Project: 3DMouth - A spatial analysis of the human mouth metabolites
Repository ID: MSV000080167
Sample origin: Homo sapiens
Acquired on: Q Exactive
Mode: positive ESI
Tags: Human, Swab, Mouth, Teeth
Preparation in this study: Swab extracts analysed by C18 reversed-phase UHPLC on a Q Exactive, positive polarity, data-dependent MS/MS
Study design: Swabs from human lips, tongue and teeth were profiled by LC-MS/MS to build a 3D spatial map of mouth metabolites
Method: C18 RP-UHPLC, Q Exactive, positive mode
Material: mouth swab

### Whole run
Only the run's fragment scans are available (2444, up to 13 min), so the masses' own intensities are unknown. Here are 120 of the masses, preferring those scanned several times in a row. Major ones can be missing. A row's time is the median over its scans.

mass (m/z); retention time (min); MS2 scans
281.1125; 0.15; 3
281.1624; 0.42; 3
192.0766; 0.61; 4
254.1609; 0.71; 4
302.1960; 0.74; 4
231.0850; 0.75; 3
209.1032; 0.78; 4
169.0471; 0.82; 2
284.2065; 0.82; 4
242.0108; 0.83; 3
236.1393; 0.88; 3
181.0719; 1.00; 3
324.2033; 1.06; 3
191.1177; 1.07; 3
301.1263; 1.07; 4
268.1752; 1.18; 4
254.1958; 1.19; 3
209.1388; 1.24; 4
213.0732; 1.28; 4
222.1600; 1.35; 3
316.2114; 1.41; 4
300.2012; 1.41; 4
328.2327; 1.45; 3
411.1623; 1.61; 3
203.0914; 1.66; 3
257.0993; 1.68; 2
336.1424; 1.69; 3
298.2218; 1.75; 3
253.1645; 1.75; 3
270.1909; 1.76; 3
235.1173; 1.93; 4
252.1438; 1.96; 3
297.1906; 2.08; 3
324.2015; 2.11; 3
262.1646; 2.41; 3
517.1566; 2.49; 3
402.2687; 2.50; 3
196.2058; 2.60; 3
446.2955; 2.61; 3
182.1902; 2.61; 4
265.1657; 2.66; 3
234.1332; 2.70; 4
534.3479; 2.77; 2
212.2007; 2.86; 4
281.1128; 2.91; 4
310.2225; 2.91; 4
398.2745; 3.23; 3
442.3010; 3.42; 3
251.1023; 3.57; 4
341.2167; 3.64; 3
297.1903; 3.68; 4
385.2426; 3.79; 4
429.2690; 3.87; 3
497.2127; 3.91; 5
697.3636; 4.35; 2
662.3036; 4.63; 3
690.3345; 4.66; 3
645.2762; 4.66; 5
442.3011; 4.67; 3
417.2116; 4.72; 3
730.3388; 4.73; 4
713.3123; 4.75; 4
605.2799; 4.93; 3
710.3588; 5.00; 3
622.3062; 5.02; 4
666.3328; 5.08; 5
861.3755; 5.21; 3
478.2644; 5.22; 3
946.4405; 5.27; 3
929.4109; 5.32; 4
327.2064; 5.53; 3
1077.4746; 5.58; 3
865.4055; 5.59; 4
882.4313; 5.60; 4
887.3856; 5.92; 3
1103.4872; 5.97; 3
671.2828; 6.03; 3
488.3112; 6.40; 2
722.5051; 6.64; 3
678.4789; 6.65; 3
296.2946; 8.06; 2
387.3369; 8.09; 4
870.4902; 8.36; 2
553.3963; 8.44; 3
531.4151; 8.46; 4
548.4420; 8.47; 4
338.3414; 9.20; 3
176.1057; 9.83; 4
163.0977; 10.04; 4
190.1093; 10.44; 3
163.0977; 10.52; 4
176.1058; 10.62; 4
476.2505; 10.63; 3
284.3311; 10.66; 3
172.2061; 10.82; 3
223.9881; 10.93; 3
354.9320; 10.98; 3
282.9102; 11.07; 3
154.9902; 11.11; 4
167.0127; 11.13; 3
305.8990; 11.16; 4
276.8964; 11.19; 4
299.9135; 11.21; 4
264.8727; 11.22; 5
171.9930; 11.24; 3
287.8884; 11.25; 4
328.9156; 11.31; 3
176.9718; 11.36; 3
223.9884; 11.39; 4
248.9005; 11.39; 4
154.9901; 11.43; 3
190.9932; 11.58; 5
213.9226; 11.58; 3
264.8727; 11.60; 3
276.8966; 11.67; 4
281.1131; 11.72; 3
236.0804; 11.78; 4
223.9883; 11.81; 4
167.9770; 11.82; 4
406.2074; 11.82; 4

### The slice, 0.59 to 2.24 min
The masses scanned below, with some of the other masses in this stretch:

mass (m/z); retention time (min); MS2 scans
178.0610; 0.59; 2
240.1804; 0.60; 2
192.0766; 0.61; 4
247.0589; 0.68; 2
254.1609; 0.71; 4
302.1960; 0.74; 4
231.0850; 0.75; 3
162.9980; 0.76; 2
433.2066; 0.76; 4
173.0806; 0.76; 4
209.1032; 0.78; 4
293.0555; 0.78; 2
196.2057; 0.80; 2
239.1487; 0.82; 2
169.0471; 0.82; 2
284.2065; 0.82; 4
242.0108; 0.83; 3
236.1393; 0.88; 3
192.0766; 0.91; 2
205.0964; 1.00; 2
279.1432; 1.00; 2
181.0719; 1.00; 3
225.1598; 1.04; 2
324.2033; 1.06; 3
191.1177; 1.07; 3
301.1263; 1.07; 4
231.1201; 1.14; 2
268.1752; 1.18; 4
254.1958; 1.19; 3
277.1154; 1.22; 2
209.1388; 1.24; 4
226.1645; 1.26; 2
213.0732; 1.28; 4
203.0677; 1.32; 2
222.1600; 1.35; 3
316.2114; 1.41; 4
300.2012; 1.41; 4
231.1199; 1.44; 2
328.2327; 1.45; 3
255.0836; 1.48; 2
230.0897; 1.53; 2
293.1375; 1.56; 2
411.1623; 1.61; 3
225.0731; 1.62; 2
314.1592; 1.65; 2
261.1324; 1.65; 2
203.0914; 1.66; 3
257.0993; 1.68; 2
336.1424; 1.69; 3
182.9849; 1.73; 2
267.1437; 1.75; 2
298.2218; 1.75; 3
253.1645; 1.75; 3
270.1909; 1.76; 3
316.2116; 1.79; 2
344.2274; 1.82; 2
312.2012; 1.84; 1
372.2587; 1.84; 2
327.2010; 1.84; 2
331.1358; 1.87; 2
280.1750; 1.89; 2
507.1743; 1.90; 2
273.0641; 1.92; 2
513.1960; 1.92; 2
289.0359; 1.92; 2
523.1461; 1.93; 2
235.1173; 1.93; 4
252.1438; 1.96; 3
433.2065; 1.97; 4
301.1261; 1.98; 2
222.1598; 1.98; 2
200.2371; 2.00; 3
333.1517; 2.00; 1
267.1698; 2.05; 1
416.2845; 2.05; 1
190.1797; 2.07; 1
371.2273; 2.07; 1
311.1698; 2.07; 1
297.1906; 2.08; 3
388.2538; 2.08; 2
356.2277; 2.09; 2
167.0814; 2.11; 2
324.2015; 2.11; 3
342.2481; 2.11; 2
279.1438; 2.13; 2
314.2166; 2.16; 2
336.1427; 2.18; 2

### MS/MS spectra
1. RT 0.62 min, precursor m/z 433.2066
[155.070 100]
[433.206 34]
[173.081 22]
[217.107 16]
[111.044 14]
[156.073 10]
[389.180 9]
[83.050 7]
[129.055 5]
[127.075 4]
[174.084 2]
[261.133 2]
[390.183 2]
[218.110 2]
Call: Tentatively 1,4,7,14,17,20-hexaoxacyclohexacosane-8,13,21,26-tetrone, O=C1CCCCC(=O)OCCOCCOC(=O)CCCCC(=O)OCCOCCO1 (C20H32O10, [M+H]+). Likely class: Carboxylic acids and derivatives.
Peak formulas, by exact mass: 83.050 C5H7O+; 111.044 C6H7O2+; 127.075 C7H11O2+; 129.055 C6H9O3+; 217.107 C10H17O5+; 389.180 C18H29O9+ (loss of C2H4O); 433.206 C20H33O10+ (precursor)
Possible structures for C20H32O10 [M+H]+ (probability): 1,4,7,14,17,20-hexaoxacyclohexacosane-8,13,21,26-tetrone, O=C1CCCCC(=O)OCCOCCOC(=O)CCCCC(=O)OCCOCCO1 (67%); something else (33%)

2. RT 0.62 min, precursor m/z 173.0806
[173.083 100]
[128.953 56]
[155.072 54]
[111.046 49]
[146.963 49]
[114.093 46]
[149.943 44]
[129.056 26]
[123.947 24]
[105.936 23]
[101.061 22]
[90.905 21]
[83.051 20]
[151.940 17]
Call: Tentative composition C8H13O4+. Possibly formed in the source. Some main peaks are unassigned, so the spectrum may be mixed.

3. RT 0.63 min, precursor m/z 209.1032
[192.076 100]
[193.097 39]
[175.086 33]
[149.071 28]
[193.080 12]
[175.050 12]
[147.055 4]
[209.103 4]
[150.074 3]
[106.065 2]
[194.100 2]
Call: Likely formula C9H12N4O2 ([M+H]+, ion C9H13N4O2+).
Peak formulas, by exact mass: 147.055 C8H7N2O+ (loss of CH6N2O); 149.071 C8H9N2O+ (loss of CH4N2O); 192.076 C9H10N3O2+ (loss of NH3); 209.103 C9H13N4O2+ (precursor)
Possible structures for C9H12N4O2 [M+H]+ (probability): [3-(carbamoylamino)-4-methylphenyl]urea, Cc1ccc(NC(N)=O)cc1NC(N)=O (41%); [3-(carbamoylamino)-2-methylphenyl]urea, Cc1c(NC(N)=O)cccc1NC(N)=O (3%); something else (56%)

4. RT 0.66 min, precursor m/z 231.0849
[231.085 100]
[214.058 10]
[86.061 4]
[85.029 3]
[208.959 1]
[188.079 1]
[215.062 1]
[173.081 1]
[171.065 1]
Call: Comes out with scan 3, and together they fit one molecule, C9H12N4O2, as [M+H]+ there and [M+Na]+ here. The ion is then C9H12N4NaO2+.
Peak formulas, by exact mass: 85.029 C4H5O2+; 86.061 C4H8NO+; 171.065 C7H8N4Na+ (loss of C2H4O2); 188.079 C8H11N3NaO+ (loss of HNCO); 214.058 C9H9N3NaO2+ (loss of NH3); 231.085 C9H12N4NaO2+ (precursor)

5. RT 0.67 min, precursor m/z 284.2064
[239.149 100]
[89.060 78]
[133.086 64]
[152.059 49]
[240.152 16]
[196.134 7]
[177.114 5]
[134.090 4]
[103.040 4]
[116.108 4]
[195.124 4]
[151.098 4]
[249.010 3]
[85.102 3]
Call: Tentative composition C12H30NO6+.
Peak formulas, by exact mass: 89.060 C4H9O2+; 103.040 C4H7O3+; 196.134 C11H18NO2+; 239.149 C10H23O6+ (loss of C2H7N)
Possible structures for C12H26O6 [M+NH4]+ (probability): 3,6,9,12,15-Pentaoxaheptadecan-1-ol, CCOCCOCCOCCOCCOCCO (26%); something else (74%)

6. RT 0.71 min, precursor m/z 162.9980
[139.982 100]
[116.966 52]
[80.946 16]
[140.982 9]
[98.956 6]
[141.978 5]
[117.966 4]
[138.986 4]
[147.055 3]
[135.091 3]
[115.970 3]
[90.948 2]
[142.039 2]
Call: Reads as inorganic or metal-containing ion.

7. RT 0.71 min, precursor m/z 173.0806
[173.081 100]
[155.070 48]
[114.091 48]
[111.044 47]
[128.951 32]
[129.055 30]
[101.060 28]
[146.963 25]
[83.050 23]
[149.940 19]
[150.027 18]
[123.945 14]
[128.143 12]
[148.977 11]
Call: The ion is C8H13O4+. Possibly formed in the source.

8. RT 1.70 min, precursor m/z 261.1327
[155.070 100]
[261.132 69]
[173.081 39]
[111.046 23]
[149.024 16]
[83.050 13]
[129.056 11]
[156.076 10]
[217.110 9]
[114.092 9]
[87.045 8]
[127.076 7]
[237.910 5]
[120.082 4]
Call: Probably not a sample metabolite as such: magnesium adduct ion, MgC12H19N3O2+.

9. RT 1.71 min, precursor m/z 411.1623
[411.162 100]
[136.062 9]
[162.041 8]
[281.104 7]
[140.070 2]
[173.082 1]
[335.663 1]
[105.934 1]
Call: Likely formula C16H22N6O7 ([M+H]+, ion C16H23N6O7+).
Possible structures for C16H22N6O7 [M+H]+ (probability): CCC1OC(n2cnc3c(NC(=O)NC(C(=O)O)C(C)O)ncnc32)C(O)C1O (in silico) (13%); something else (87%)

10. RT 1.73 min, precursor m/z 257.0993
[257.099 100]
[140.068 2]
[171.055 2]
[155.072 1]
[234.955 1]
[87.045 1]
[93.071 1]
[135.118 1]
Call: The ion is C10H18NaO6+. Another ion of the same compound would help confirm this.

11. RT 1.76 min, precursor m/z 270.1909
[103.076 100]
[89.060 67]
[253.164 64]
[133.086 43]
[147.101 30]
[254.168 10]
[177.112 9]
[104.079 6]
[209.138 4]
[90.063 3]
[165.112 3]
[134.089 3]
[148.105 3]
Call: 2,5,8,11,14-Pentaoxahexadecan-16-ol, COCCOCCOCCOCCOCCO; C11H24O6, [M+NH4]+. No standard was run. Likely class: Organooxygen compounds.
Peak formulas, by exact mass: 89.060 C4H9O2+; 103.076 C5H11O2+ (*CCOCCOC); 147.101 C7H15O3+ (*CCOCCOCCOC); 177.112 C8H17O4+; 253.164 C11H25O6+ (loss of NH3)
Possible structures for C11H24O6 [M+NH4]+ (probability): 2,5,8,11,14-Pentaoxahexadecan-16-ol, COCCOCCOCCOCCOCCO (95%); something else (5%)

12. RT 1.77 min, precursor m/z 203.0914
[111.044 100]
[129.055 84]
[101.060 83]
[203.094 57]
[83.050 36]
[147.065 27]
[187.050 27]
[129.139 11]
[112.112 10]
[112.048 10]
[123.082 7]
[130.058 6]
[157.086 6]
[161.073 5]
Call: Likely formula C9H14O5 ([M+H]+, ion C9H15O5+).
Peak formulas, by exact mass: 83.050 C5H7O+; 101.060 C5H9O2+; 111.044 C6H7O2+ (loss of C3H8O3); 123.082 C8H11O+ (loss of CH4O4); 129.055 C6H9O3+ (loss of C3H6O2); 147.065 C6H11O4+ (loss of C3H4O); 157.086 C8H13O3+ (loss of CH2O2); 203.094 C9H15O5+ (precursor)
Possible structures (probability): 6-(2,3-dihydroxypropoxy)-6-oxohexanoic acid, O=C(O)CCCCC(=O)OCC(O)CO as [M+H-H2O]+ (9%); 6-(oxiran-2-ylmethoxy)-6-oxohexanoic acid, O=C(O)CCCCC(=O)OCC1CO1 as [M+H]+ (3%); O=C1CCCCC(=O)OCC(O)CO1 as [M+H]+ (in silico) (3%); something else (85%)

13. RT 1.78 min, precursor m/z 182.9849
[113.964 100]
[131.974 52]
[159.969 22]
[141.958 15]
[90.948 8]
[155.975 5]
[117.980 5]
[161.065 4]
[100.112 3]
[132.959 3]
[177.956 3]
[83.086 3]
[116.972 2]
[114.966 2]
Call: Reads as inorganic or metal-containing ion.

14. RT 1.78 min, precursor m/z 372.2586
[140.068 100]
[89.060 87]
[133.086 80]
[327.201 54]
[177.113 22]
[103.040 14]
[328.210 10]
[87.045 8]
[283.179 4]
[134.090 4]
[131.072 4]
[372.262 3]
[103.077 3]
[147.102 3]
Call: Likely formula C16H34O8 ([M+NH4]+, ion C16H38NO8+). Likely class: Organooxygen compounds. A better scan would help confirm this.
Peak formulas, by exact mass: 87.045 C4H7O2+; 89.060 C4H9O2+; 103.040 C4H7O3+; 131.072 C6H11O3+; 177.113 C8H17O4+; 327.201 C14H31O8+ (loss of C2H7N); 372.262 C16H38NO8+ (precursor)
Possible structures for C16H34O8 [M+NH4]+ (probability): CCOCCOCCOCCOCCOCCOCCOCCO (16%); something else (84%)

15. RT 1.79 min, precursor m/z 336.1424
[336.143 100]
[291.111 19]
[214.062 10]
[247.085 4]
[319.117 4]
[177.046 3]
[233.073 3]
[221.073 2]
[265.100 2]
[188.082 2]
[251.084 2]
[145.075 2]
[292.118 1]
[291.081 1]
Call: Tentative composition C16H19N5NaO2+. A better scan would help confirm this.
Peak formulas, by exact mass: 221.073 C14H9N2O+; 233.073 C15H9N2O+; 251.084 C15H11N2O2+; 319.117 C16H16N4NaO2+ (loss of NH3); 336.143 C16H19N5NaO2+ (precursor)

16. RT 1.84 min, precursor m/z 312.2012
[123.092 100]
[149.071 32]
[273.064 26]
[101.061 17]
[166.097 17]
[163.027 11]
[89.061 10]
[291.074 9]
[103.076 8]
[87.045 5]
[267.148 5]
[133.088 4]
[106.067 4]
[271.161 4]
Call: Tentative composition C13H30NO7+. The call may need more than this one scan. Some main peaks are unassigned, so the spectrum may be mixed.

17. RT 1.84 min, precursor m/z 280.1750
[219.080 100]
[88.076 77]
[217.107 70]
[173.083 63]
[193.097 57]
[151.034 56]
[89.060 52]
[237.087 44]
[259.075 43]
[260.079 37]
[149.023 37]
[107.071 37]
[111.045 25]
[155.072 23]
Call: Tentative composition C12H26NO6+. A better scan would help confirm this. Some main peaks are unassigned, so the spectrum may be mixed.

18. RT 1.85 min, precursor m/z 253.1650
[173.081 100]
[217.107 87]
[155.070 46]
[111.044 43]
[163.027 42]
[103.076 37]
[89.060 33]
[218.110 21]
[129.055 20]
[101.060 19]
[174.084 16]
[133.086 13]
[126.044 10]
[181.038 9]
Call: Comes out with scan 11, and together they fit one molecule, C11H24O6, as [M+NH4]+ there and [M+H]+ here. [M+H]+ of C11H24O6; a weak lead is 2,5,8,11,14-Pentaoxahexadecan-16-ol, COCCOCCOCCOCCOCCO or something close to it. Likely class: Organooxygen compounds.
Peak formulas, by exact mass: 89.060 C4H9O2+; 101.060 C5H9O2+; 103.076 C5H11O2+; 111.044 C6H7O2+; 129.055 C6H9O3+
Possible structures for C11H24O6 [M+H]+ (probability): 2,5,8,11,14-Pentaoxahexadecan-16-ol, COCCOCCOCCOCCOCCO (27%); something else (73%)

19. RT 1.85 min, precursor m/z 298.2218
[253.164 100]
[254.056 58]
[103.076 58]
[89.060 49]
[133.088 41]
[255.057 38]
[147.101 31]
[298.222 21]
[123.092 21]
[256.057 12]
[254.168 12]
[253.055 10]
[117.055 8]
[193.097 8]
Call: Tentative composition C13H32NO6+. A better scan would help confirm this.
Peak formulas, by exact mass: 89.060 C4H9O2+; 103.076 C5H11O2+; 117.055 C5H9O3+; 147.101 C7H15O3+; 253.164 C11H25O6+ (loss of C2H7N); 298.222 C13H32NO6+ (precursor)

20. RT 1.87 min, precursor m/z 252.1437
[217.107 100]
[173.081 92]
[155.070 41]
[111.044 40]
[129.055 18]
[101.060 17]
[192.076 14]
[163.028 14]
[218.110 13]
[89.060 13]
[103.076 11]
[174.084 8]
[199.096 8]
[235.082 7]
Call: [M+NH4]+ of C10H18O6; a weak lead is 6-[2-(2-hydroxyethoxy)ethoxy]-6-oxohexanoic acid, O=C(O)CCCCC(=O)OCCOCCO or something close to it.
Peak formulas, by exact mass: 89.060 C4H9O2+; 101.060 C5H9O2+; 103.076 C5H11O2+; 111.044 C6H7O2+; 129.055 C6H9O3+; 199.096 C10H15O4+ (loss of 2 H2O + NH3); 217.107 C10H17O5+ (loss of H2O + NH3)
Possible structures for C10H18O6 [M+NH4]+ (probability): 6-[2-(2-hydroxyethoxy)ethoxy]-6-oxohexanoic acid, O=C(O)CCCCC(=O)OCCOCCO (41%); bis(2-hydroxyethyl) hexanedioate, O=C(CCCCC(=O)OCCO)OCCO (22%); bis(2-hydroxyethyl) 3-methylpentanedioate, CC(CC(=O)OCCO)CC(=O)OCCO (4%); something else (33%)

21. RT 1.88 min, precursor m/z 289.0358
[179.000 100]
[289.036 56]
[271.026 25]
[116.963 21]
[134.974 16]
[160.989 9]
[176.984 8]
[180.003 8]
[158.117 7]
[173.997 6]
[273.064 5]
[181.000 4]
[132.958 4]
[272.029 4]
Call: Reads as metal adduct ion.

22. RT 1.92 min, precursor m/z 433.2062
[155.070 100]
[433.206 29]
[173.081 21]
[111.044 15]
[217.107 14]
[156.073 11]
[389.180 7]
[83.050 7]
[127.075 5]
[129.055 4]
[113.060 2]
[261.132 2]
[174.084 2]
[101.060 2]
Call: Tentatively 1,4,7,14,17,20-hexaoxacyclohexacosane-8,13,21,26-tetrone, O=C1CCCCC(=O)OCCOCCOC(=O)CCCCC(=O)OCCOCCO1 (C20H32O10, [M+H]+). Likely class: Carboxylic acids and derivatives.
Peak formulas, by exact mass: 83.050 C5H7O+; 111.044 C6H7O2+; 127.075 C7H11O2+; 129.055 C6H9O3+; 217.107 C10H17O5+; 389.180 C18H29O9+ (loss of C2H4O); 433.206 C20H33O10+ (precursor)
Possible structures for C20H32O10 [M+H]+ (probability): 1,4,7,14,17,20-hexaoxacyclohexacosane-8,13,21,26-tetrone, O=C1CCCCC(=O)OCCOCCOC(=O)CCCCC(=O)OCCOCCO1 (67%); something else (33%)

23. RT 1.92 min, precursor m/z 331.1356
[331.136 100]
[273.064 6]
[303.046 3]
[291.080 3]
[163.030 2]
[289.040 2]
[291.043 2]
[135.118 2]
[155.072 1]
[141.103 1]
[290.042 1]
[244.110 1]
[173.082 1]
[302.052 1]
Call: Tentative composition C13H24NaO8+. Another ion of the same compound would help confirm this.

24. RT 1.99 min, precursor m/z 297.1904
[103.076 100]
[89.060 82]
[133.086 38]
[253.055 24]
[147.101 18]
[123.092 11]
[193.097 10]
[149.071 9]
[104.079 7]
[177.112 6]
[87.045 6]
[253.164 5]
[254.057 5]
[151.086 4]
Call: [M+H]+ of C13H28O7; a weak lead is hexaethylene glycol monomethyl ether, COCCOCCOCCOCCOCCOCCO or something close to it. Likely class: Organooxygen compounds.
Peak formulas, by exact mass: 87.045 C4H7O2+; 89.060 C4H9O2+; 103.076 C5H11O2+; 147.101 C7H15O3+; 177.112 C8H17O4+; 253.164 C11H25O6+ (loss of C2H4O)
Possible structures for C13H28O7 [M+H]+ (probability): hexaethylene glycol monomethyl ether, COCCOCCOCCOCCOCCOCCO (44%); something else (56%)

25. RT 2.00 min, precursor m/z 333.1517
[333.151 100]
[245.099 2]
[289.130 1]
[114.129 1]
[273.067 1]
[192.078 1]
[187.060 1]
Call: Likely formula C13H26O8 ([M+Na]+, ion C13H26NaO8+). A better scan would help confirm this.
Peak formulas, by exact mass: 187.060 C6H12NaO5+; 245.099 C9H18NaO6+ (loss of C4H8O2); 333.151 C13H26NaO8+ (precursor)

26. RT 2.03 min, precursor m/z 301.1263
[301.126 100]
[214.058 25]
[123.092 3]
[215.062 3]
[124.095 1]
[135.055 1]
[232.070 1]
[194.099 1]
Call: [M+Na]+ of C12H22O7; a weak lead is O=C(CCCCC(=O)OCCOCCO)OCCO or something close to it. Another ion of the same compound would help confirm this.

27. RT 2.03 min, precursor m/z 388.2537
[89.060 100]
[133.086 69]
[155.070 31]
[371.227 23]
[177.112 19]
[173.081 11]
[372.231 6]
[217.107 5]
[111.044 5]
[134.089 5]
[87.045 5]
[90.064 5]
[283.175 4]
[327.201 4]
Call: Tentatively Octaethylene glycol, OCCOCCOCCOCCOCCOCCOCCOCCO (C16H34O9, [M+NH4]+). Likely class: Organooxygen compounds.
Peak formulas, by exact mass: 87.045 C4H7O2+; 89.060 C4H9O2+; 111.044 C6H7O2+; 177.112 C8H17O4+; 371.227 C16H35O9+ (loss of NH3)
Possible structures for C16H34O9 [M+NH4]+ (probability): Octaethylene glycol, OCCOCCOCCOCCOCCOCCOCCOCCO (54%); something else (46%)

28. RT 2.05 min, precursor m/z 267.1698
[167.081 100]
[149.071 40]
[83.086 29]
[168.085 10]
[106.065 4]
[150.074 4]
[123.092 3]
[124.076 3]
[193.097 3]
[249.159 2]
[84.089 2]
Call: Tentative composition C14H23N2O3+.
Peak formulas, by exact mass: 83.086 C6H11+; 106.065 C7H8N+; 149.071 C8H9N2O+; 167.081 C8H11N2O2+

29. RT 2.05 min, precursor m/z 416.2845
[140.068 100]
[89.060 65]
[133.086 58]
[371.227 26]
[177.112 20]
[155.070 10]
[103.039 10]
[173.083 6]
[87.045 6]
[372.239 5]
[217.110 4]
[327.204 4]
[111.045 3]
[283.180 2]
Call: Likely formula C18H38O9 ([M+NH4]+, ion C18H42NO9+). Likely class: Organooxygen compounds. A better scan would help confirm this.
Peak formulas, by exact mass: 87.045 C4H7O2+; 89.060 C4H9O2+; 103.039 C4H7O3+; 177.112 C8H17O4+; 327.204 C14H31O8+ (loss of C4H11NO); 371.227 C16H35O9+ (loss of C2H7N)
Possible structures for C18H38O9 [M+NH4]+ (probability): 3,6,9,12,15,18,21,24-octaoxahexacosan-1-ol, CCOCCOCCOCCOCCOCCOCCOCCOCCO (30%); something else (70%)

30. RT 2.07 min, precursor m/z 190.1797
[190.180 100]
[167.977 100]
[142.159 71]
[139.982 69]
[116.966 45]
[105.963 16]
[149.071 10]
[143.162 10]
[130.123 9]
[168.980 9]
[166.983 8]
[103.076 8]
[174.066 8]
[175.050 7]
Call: Likely formula C10H23NO2 ([M+H]+, ion C10H24NO2+). Some main peaks are unassigned, so the spectrum may be mixed.

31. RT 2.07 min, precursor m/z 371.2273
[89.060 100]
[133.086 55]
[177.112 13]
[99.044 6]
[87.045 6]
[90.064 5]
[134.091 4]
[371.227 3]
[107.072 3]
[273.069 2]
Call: Appears at about the same time as scan 27, and the two masses fit one molecule, C16H34O9, as [M+NH4]+ there and [M+H]+ here. Octaethylene glycol, OCCOCCOCCOCCOCCOCCOCCOCCO; C16H34O9, [M+H]+. No standard was run. Likely class: Organooxygen compounds.
Peak formulas, by exact mass: 87.045 C4H7O2+; 89.060 C4H9O2+ (*CCOCCO); 99.044 C5H7O2+; 177.112 C8H17O4+ (*CCOCCOCCOCCO); 371.227 C16H35O9+ (precursor)
Possible structures for C16H34O9 [M+H]+ (probability): Octaethylene glycol, OCCOCCOCCOCCOCCOCCOCCOCCO (92%); something else (8%)

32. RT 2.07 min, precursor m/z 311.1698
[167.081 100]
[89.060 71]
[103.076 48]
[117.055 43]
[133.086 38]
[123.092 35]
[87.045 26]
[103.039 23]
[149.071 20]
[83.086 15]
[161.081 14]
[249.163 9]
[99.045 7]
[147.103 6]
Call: Appears at about the same time as scan 25, and the two masses fit one molecule, C13H26O8, as [M+Na]+ there and [M+H]+ here. The ion is then C13H27O8+.
Peak formulas, by exact mass: 83.086 C6H11+; 87.045 C4H7O2+; 89.060 C4H9O2+; 99.045 C5H7O2+; 103.039 C4H7O3+; 103.076 C5H11O2+; 117.055 C5H9O3+; 147.103 C7H15O3+; 161.081 C7H13O4+

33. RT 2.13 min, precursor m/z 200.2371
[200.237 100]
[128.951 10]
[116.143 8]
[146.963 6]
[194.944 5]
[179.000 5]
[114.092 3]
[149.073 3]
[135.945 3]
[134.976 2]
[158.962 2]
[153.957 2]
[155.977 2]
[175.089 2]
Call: Tentative composition C13H30N+.

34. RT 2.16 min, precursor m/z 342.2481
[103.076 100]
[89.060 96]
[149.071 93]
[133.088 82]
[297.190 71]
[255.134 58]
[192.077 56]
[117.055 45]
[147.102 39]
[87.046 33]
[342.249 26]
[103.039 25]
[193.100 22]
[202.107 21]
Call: Likely formula C15H32O7 ([M+NH4]+, ion C15H36NO7+). A better scan would help confirm this.
Peak formulas, by exact mass: 87.046 C4H7O2+; 89.060 C4H9O2+; 103.039 C4H7O3+; 103.076 C5H11O2+; 117.055 C5H9O3+; 147.102 C7H15O3+; 297.190 C13H29O7+ (loss of C2H7N); 342.249 C15H36NO7+ (precursor)

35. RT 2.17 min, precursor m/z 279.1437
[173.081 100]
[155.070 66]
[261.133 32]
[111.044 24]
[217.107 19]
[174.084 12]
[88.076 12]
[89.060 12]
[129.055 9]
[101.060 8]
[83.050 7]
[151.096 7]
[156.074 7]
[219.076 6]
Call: [M+H]+ of C12H22O7; a weak lead is O=C(CCCCC(=O)OCCOCCO)OCCO or something close to it. Likely class: Fatty Acyls.
Peak formulas, by exact mass: 83.050 C5H7O+; 89.060 C4H9O2+; 101.060 C5H9O2+; 111.044 C6H7O2+; 129.055 C6H9O3+; 151.096 C6H15O4+; 217.107 C10H17O5+ (loss of C2H6O2); 261.133 C12H21O6+ (loss of H2O)
Possible structures for C12H22O7 [M+H]+ (probability): O=C(CCCCC(=O)OCCOCCO)OCCO (27%); 6-[2-[2-(2-hydroxyethoxy)ethoxy]ethoxy]-6-oxohexanoic acid, O=C(O)CCCCC(=O)OCCOCCOCCO (3%); something else (70%)

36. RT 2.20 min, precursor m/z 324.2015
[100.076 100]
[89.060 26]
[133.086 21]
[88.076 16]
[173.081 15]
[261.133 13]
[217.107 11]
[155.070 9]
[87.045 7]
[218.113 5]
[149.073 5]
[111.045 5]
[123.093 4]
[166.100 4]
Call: The ion is C14H30NO7+. A better scan would help confirm this.
Peak formulas, by exact mass: 87.045 C4H7O2+; 89.060 C4H9O2+; 111.045 C6H7O2+; 261.133 C12H21O6+

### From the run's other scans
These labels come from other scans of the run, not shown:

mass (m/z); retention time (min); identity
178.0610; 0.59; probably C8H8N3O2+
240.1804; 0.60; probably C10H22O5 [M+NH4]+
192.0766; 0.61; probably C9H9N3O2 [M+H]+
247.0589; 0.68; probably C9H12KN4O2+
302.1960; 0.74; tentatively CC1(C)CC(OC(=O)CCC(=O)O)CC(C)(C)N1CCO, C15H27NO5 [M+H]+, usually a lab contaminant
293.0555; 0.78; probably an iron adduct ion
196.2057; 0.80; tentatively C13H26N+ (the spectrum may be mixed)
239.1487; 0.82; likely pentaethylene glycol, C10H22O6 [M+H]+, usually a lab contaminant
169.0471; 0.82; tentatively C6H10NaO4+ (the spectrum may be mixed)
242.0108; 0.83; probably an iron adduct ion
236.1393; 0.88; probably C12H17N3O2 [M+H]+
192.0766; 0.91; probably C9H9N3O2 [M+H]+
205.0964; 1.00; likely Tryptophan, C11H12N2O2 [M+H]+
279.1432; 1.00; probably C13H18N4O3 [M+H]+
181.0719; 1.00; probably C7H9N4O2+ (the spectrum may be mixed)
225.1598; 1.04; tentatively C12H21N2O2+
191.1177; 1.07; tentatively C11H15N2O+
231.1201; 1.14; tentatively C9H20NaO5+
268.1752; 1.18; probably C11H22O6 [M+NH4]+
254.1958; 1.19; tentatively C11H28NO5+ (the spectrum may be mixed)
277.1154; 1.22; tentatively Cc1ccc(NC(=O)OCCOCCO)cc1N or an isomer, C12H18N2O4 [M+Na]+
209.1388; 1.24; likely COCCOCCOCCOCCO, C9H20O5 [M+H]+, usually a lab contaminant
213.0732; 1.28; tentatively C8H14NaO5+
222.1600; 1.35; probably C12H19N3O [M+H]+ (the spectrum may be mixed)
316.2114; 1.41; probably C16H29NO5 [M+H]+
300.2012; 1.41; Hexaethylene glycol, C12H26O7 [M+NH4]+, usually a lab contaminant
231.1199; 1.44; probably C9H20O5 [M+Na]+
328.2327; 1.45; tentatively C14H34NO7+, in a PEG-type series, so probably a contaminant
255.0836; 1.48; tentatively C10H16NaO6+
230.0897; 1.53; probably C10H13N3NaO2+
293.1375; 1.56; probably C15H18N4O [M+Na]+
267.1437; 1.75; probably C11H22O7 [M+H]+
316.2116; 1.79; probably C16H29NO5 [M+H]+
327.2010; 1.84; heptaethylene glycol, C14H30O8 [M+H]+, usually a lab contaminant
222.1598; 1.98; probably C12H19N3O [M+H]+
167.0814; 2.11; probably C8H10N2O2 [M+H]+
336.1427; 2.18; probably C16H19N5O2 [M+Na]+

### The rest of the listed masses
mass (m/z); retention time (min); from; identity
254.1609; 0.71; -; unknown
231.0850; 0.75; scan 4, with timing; probably [M+Na]+ of the molecule that gives 209.1032 (C9H12N4O2)
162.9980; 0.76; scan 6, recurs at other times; probably an inorganic or metal-containing ion (perhaps background, or a peak's tail)
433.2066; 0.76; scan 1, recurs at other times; tentatively 1,4,7,14,17,20-hexaoxacyclohexacosane-8,13,21,26-tetrone, C20H32O10 [M+H]+, usually a lab contaminant (perhaps background, or a peak's tail)
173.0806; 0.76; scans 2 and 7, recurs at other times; tentatively C8H13O4+ (the spectrum may be mixed) (perhaps background, or a peak's tail)
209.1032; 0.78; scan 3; probably C9H12N4O2 [M+H]+
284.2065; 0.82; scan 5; tentatively C12H30NO6+
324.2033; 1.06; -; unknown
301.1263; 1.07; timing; probably [M+Na]+ of the molecule that gives 279.1432 (C13H18N4O3)
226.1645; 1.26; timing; probably [M+NH4]+ of the molecule that gives 209.1388 (likely COCCOCCOCCOCCO), usually a lab contaminant
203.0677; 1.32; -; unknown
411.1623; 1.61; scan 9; probably C16H22N6O7 [M+H]+
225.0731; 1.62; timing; probably [M+Na]+ of the molecule that gives 203.0914 (C9H14O5)
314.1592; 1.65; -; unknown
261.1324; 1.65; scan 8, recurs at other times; probably a magnesium adduct ion (perhaps background, or a peak's tail)
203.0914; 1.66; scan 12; probably C9H14O5 [M+H]+
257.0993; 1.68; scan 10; probably C10H18NaO6+
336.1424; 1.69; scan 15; tentatively C16H19N5NaO2+
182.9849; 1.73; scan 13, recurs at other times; probably an inorganic or metal-containing ion (perhaps background, or a peak's tail)
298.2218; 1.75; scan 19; tentatively C13H32NO6+, in a PEG-type series, so probably a contaminant
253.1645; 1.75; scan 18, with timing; probably [M+H]+ of the molecule that gives 270.1909 (2,5,8,11,14-Pentaoxahexadecan-16-ol), usually a lab contaminant
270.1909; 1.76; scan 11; 2,5,8,11,14-Pentaoxahexadecan-16-ol, C11H24O6 [M+NH4]+, usually a lab contaminant
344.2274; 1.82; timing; probably [M+NH4]+ of the molecule that gives 327.2010 (heptaethylene glycol), usually a lab contaminant
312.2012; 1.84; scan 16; tentatively C13H30NO7+ (the spectrum may be mixed)
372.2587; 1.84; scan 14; probably C16H34O8 [M+NH4]+, in a PEG-type series, so probably a contaminant
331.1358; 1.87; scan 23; tentatively C13H24NaO8+
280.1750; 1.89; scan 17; tentatively C12H26NO6+ (the spectrum may be mixed)
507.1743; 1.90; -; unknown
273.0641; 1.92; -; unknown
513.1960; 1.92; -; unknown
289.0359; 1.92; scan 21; probably a metal adduct ion
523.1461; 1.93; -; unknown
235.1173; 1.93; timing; probably [M+H]+ of the molecule that gives 252.1438 (C10H18O6), usually a lab contaminant
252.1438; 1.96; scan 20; tentatively 6-[2-(2-hydroxyethoxy)ethoxy]-6-oxohexanoic acid or an isomer, C10H18O6 [M+NH4]+, usually a lab contaminant
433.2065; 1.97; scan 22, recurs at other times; tentatively 1,4,7,14,17,20-hexaoxacyclohexacosane-8,13,21,26-tetrone, C20H32O10 [M+H]+, usually a lab contaminant (perhaps background, or a peak's tail)
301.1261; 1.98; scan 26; tentatively O=C(CCCCC(=O)OCCOCCO)OCCO or an isomer, C12H22O7 [M+Na]+, usually a lab contaminant
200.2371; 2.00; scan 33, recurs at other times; tentatively C13H30N+ (perhaps background, or a peak's tail)
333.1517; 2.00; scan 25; probably C13H26O8 [M+Na]+
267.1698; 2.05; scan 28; tentatively C14H23N2O3+
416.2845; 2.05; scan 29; probably C18H38O9 [M+NH4]+, in a PEG-type series, so probably a contaminant
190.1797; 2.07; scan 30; probably C10H23NO2 [M+H]+ (the spectrum may be mixed)
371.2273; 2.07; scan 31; Octaethylene glycol, C16H34O9 [M+H]+, usually a lab contaminant
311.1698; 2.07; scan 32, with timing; probably [M+H]+ of the molecule that gives 333.1517 (C13H26O8)
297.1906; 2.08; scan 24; tentatively hexaethylene glycol monomethyl ether or an isomer, C13H28O7 [M+H]+, usually a lab contaminant
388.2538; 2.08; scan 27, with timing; probably [M+NH4]+ of the molecule that gives 371.2273 (Octaethylene glycol), usually a lab contaminant
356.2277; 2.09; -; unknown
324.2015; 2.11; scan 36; probably C14H30NO7+
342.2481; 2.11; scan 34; probably C15H32O7 [M+NH4]+, in a PEG-type series, so probably a contaminant
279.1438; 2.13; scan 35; tentatively O=C(CCCCC(=O)OCCOCCO)OCCO or an isomer, C12H22O7 [M+H]+, usually a lab contaminant
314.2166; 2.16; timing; probably [M+NH4]+ of the molecule that gives 297.1906 (tentatively hexaethylene glycol monomethyl ether or an isomer), usually a lab contaminant

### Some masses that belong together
- At 0.78 min, 2 masses probably come from one molecule, C9H12N4O2: 209.1032 [M+H]+ and 231.0850 [M+Na]+.
- At 1.00 min, 2 masses probably come from one molecule, C13H18N4O3: 279.1432 [M+H]+ and 301.1263 [M+Na]+.
- At 1.24 min, 2 masses probably come from one molecule, likely COCCOCCOCCOCCO (C9H20O5), usually a lab contaminant: 209.1388 [M+H]+ and 226.1645 [M+NH4]+.
- At 1.66 min, 2 masses probably come from one molecule, C9H14O5: 203.0914 [M+H]+ and 225.0731 [M+Na]+.
- At 1.76 min, 2 masses probably come from one molecule, 2,5,8,11,14-Pentaoxahexadecan-16-ol (C11H24O6), usually a lab contaminant: 270.1909 [M+NH4]+ and 253.1645 [M+H]+.
- At 1.84 min, 2 masses probably come from one molecule, heptaethylene glycol (C14H30O8), usually a lab contaminant: 327.2010 [M+H]+ and 344.2274 [M+NH4]+.
- At 1.96 min, 2 masses probably come from one molecule, tentatively 6-[2-(2-hydroxyethoxy)ethoxy]-6-oxohexanoic acid or an isomer (C10H18O6), usually a lab contaminant: 252.1438 [M+NH4]+ and 235.1173 [M+H]+.
- At 2.00 min, 2 masses probably come from one molecule, C13H26O8: 333.1517 [M+Na]+ and 311.1698 [M+H]+.
- At 2.07 min, 2 masses probably come from one molecule, Octaethylene glycol (C16H34O9), usually a lab contaminant: 371.2273 [M+H]+ and 388.2538 [M+NH4]+.
- At 2.08 min, 2 masses probably come from one molecule, tentatively hexaethylene glycol monomethyl ether or an isomer (C13H28O7), usually a lab contaminant: 297.1906 [M+H]+ and 314.2166 [M+NH4]+.